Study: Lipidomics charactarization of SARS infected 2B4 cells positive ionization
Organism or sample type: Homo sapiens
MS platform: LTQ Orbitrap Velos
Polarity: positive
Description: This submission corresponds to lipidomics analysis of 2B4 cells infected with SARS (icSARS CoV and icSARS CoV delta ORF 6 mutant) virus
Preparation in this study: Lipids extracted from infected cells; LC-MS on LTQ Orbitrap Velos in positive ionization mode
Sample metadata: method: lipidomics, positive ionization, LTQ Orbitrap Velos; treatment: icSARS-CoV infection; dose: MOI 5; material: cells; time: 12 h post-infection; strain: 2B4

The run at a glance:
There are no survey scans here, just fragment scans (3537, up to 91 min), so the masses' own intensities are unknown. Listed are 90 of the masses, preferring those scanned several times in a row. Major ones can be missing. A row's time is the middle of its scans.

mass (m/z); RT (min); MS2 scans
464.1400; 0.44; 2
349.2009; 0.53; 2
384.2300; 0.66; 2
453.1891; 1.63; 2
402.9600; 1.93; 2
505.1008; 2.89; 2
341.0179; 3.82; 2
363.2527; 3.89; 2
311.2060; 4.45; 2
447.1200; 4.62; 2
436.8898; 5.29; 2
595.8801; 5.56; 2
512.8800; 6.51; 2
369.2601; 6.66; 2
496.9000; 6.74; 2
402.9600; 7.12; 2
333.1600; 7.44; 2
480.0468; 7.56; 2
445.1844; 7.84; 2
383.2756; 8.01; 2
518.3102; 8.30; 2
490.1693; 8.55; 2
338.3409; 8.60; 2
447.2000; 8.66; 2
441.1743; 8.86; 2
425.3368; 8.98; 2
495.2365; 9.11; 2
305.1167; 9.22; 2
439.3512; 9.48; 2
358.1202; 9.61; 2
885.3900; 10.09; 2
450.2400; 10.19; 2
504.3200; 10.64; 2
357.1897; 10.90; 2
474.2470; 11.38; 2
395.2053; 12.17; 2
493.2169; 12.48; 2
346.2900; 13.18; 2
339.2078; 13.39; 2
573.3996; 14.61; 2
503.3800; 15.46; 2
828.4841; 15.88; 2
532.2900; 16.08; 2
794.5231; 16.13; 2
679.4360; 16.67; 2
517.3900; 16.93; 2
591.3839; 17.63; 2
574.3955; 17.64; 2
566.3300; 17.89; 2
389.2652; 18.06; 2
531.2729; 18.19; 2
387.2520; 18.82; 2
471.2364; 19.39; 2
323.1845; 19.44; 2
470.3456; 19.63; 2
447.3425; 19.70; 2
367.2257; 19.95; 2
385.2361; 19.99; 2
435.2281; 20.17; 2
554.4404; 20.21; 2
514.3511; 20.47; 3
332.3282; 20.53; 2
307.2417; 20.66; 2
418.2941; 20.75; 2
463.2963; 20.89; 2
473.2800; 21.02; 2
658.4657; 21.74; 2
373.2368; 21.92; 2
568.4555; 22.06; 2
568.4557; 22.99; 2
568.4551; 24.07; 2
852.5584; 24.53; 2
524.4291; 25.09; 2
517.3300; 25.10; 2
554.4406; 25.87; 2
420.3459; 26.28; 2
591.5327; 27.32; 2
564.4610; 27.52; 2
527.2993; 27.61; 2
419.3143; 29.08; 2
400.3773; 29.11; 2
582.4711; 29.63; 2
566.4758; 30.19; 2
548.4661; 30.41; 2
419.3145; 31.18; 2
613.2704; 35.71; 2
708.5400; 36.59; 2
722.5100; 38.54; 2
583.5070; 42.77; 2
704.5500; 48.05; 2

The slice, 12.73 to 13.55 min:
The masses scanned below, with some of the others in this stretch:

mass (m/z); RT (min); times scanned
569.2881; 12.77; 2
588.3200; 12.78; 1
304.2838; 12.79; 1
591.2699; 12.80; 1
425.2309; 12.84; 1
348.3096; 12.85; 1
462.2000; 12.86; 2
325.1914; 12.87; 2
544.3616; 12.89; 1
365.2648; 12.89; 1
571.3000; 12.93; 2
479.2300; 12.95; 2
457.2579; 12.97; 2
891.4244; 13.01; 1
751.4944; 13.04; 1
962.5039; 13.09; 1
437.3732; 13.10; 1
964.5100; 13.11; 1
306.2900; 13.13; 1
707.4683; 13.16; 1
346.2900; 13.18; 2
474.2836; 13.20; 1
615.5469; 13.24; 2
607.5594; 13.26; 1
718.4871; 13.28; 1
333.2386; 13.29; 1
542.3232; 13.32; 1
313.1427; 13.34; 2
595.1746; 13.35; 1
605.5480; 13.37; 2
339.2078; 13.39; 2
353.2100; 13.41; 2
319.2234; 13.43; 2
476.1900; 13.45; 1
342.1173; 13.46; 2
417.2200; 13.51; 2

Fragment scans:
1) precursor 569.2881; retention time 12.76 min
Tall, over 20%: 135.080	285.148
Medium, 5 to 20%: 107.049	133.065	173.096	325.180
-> Tentatively CC(C)(c1ccc(O)cc1)c1ccc(OCC(O)COc2ccc(C(C)(C)c3ccc(OCC4CO4)cc3)cc2)cc1 or a related isomer (C36H40O6, [M+H]+). Likely class: Benzene and substituted derivatives.
Assigned peaks: 107.049: C7H7O+ | 133.065: C9H9O+ | 135.080: C9H11O+ | 173.096: C12H13O+ | 285.148: C18H21O3+ | 325.180: C21H25O3+

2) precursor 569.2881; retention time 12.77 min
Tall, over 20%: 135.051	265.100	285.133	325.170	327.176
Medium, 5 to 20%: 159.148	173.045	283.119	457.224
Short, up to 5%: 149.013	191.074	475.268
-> Best ion formula, uncertain: C36H41O6+. A better scan would help confirm this.
Assigned peaks: 173.045: C7H9O5+ | 265.100: C21H13+ | 283.119: C14H19O6+ | 285.133: C14H21O6+ | 327.176: C24H23O+

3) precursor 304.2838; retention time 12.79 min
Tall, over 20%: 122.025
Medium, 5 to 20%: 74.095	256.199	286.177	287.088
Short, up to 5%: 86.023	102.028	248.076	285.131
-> Ion formula C17H38NO3+; adduct and structure open. A better scan would help confirm this.

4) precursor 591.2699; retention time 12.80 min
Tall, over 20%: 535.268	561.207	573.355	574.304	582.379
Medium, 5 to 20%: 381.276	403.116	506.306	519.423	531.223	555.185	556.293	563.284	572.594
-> Elutes with scan 1, and together they fit one molecule, C36H40O6, as [M+H]+ there and [M+Na]+ here. That would make the ion C36H40NaO6+.

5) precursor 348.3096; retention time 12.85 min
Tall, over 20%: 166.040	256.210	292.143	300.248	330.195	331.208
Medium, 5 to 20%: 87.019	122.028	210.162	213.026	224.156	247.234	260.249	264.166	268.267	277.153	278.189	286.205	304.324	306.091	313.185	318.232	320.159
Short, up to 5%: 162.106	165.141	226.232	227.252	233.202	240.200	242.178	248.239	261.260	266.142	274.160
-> Ion formula C19H42NO4+; adduct and structure open. A better scan would help confirm this.

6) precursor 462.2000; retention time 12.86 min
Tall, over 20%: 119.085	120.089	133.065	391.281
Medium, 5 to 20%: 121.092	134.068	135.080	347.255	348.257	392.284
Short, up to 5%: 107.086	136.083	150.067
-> Best ion formula, uncertain: C26H28N3O5+. A better scan would help confirm this.
Assigned peaks: 119.085: C9H11+ | 133.065: C9H9O+ | 135.080: C9H11O+

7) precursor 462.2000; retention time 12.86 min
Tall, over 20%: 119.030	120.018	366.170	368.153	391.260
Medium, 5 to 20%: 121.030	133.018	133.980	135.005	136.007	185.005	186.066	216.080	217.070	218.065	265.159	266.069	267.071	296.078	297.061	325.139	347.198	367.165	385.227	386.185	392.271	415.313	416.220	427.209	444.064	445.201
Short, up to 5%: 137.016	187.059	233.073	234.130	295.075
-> Best ion formula, uncertain: C26H28N3O5+. A better scan would help confirm this.

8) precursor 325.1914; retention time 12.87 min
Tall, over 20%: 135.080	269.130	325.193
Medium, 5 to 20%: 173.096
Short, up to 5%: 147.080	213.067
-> Precursor loses C4H8 to 269.130. Candidate ion formulas, none certain: C20H25N2O2+, score 0.44.

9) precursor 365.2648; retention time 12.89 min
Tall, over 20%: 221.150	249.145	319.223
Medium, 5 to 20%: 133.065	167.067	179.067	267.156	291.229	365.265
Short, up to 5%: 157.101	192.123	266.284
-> Precursor loses C2H6O to 319.223.

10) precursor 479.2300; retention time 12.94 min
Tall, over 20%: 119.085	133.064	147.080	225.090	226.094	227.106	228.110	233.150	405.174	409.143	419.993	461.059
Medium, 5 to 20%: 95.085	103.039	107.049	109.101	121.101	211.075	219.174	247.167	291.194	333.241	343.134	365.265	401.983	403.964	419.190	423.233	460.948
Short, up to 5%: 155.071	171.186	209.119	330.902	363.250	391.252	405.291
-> Low-mass fragments fit 121.101 C9H13+, 119.085 C9H11+, 109.101 C8H13+, 103.039 C4H7O3+, 95.085 C7H11+.

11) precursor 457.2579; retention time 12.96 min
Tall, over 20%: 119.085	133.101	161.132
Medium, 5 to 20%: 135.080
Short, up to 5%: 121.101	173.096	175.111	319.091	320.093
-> Best ion formula, uncertain: C27H37O6+. A better scan would help confirm this.
Assigned peaks: 119.085: C9H11+ | 133.101: C10H13+ | 135.080: C9H11O+ | 161.132: C12H17+ | 173.096: C12H13O+

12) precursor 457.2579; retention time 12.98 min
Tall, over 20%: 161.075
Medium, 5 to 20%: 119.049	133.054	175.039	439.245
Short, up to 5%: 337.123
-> Best ion formula, uncertain: C27H37O6+. A better scan would help confirm this. Much of the strong signal is not assigned to this ion.

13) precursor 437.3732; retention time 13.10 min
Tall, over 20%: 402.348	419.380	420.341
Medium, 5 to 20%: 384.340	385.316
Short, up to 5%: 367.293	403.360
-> Best ion formula, uncertain: C26H49N2O3+. A better scan would help confirm this. Much of the strong signal is not assigned to this ion.

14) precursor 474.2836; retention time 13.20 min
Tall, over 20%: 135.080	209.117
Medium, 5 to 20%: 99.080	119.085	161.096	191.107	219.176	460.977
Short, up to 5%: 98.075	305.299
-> C27H40NO6+; most likely C27H36O6 as [M+NH4]+. No structure assigned.
Assigned peaks: 99.080: C6H11O+ | 119.085: C9H11+ | 135.080: C9H11O+ | 161.096: C11H13O+ | 191.107: C12H15O2+ | 209.117: C12H17O3+

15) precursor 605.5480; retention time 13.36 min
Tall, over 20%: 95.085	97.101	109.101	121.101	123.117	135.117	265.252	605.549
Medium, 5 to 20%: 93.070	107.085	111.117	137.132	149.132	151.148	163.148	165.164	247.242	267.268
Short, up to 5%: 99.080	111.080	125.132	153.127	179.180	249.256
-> C39H73O4+; most likely C39H74O5 as [M+H-H2O]+. No structure assigned.
Assigned peaks: 93.070: C7H9+ | 95.085: C7H11+ | 97.101: C7H13+ | 107.085: C8H11+ | 109.101: C8H13+ | 111.117: C8H15+ | 121.101: C9H13+ | 123.117: C9H15+ | 125.132: C9H17+ | 135.117: C10H15+ | 137.132: C10H17+ | 149.132: C11H17+ | 151.148: C11H19+ | 153.127: C10H17O+ | 163.148: C12H19+ | 165.164: C12H21+ | 247.242: C18H31+ | 265.252: C18H33O+ | 267.268: C18H35O+ | 605.549: C39H73O4+ (precursor)

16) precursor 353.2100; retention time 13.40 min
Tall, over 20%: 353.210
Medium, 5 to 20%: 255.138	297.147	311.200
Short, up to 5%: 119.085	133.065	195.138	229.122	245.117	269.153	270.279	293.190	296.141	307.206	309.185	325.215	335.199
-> Ion formula C23H29O3+; adduct and structure open.
Assigned peaks: 119.085: C9H11+ | 133.065: C9H9O+ | 195.138: C12H19O2+ | 229.122: C15H17O2+ | 245.117: C15H17O3+ | 255.138: C17H19O2+ loss of C6H10O | 269.153: C18H21O2+ loss of C5H8O | 293.190: C21H25O+ loss of C2H4O2 | 296.141: C19H20O3+• | 297.147: C19H21O3+ loss of C4H8 | 309.185: C21H25O2+ loss of C2H4O | 311.200: C21H27O2+ loss of C2H2O | 325.215: C22H29O2+ loss of CO | 335.199: C23H27O2+ loss of H2O | 353.210: C23H29O3+ (precursor)

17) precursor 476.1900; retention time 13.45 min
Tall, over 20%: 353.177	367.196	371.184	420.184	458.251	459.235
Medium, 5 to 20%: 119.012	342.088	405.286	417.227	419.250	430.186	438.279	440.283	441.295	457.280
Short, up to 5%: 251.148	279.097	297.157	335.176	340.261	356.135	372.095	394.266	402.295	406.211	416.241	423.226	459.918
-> Best ion formula, uncertain: C24H30NO9+.

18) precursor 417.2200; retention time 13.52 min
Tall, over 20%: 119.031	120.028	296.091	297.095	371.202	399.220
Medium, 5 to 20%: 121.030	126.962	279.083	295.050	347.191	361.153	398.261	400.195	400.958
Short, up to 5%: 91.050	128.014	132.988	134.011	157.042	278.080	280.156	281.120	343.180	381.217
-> Best ion formula, uncertain: C23H33N2O3S+. A better scan would help confirm this. Much of the strong signal is not assigned to this ion.

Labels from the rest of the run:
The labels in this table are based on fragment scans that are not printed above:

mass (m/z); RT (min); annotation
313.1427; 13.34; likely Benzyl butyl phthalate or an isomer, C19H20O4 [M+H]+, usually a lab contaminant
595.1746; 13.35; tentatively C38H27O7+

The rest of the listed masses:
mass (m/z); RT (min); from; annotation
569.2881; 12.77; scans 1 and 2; tentatively CC(C)(c1ccc(O)cc1)c1ccc(OCC(O)COc2ccc(C(C)(C)c3ccc(OCC4CO4)cc3)cc2)cc1 or an isomer, C36H40O6 [M+H]+, usually a lab contaminant
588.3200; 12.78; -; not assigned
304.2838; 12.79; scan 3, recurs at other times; probably C17H38NO3+ (perhaps background, or a peak's tail)
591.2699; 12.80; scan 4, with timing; probably [M+Na]+ of the molecule that gives 569.2881 (C36H40O6), usually a lab contaminant
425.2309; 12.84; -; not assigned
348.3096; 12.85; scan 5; probably C19H42NO4+
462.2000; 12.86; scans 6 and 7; tentatively C26H28N3O5+
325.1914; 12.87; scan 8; not assigned
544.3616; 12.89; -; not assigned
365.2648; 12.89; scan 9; not assigned
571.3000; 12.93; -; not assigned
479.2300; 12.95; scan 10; not assigned
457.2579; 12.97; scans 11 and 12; tentatively C27H37O6+
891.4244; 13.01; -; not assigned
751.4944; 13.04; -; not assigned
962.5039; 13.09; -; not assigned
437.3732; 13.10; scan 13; tentatively C26H49N2O3+ (the spectrum may be mixed)
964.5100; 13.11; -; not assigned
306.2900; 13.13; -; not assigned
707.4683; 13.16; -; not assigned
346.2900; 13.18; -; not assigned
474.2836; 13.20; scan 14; probably C27H36O6 [M+NH4]+
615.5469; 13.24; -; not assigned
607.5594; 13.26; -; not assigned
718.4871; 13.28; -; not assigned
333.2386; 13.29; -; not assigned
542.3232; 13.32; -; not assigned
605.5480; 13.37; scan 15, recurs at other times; probably C39H74O5 [M+H-H2O]+ (perhaps background, or a peak's tail)
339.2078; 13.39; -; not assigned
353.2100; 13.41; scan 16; C23H29O3+
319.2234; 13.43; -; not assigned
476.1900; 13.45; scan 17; tentatively C24H30NO9+
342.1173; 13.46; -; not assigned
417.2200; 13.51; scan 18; tentatively C23H33N2O3S+ (the spectrum may be mixed)

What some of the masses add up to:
- At 12.77 min, 2 masses probably come from one molecule, tentatively CC(C)(c1ccc(O)cc1)c1ccc(OCC(O)COc2ccc(C(C)(C)c3ccc(OCC4CO4)cc3)cc2)cc1 or an isomer (C36H40O6), usually a lab contaminant: 569.2881 [M+H]+ and 591.2699 [M+Na]+.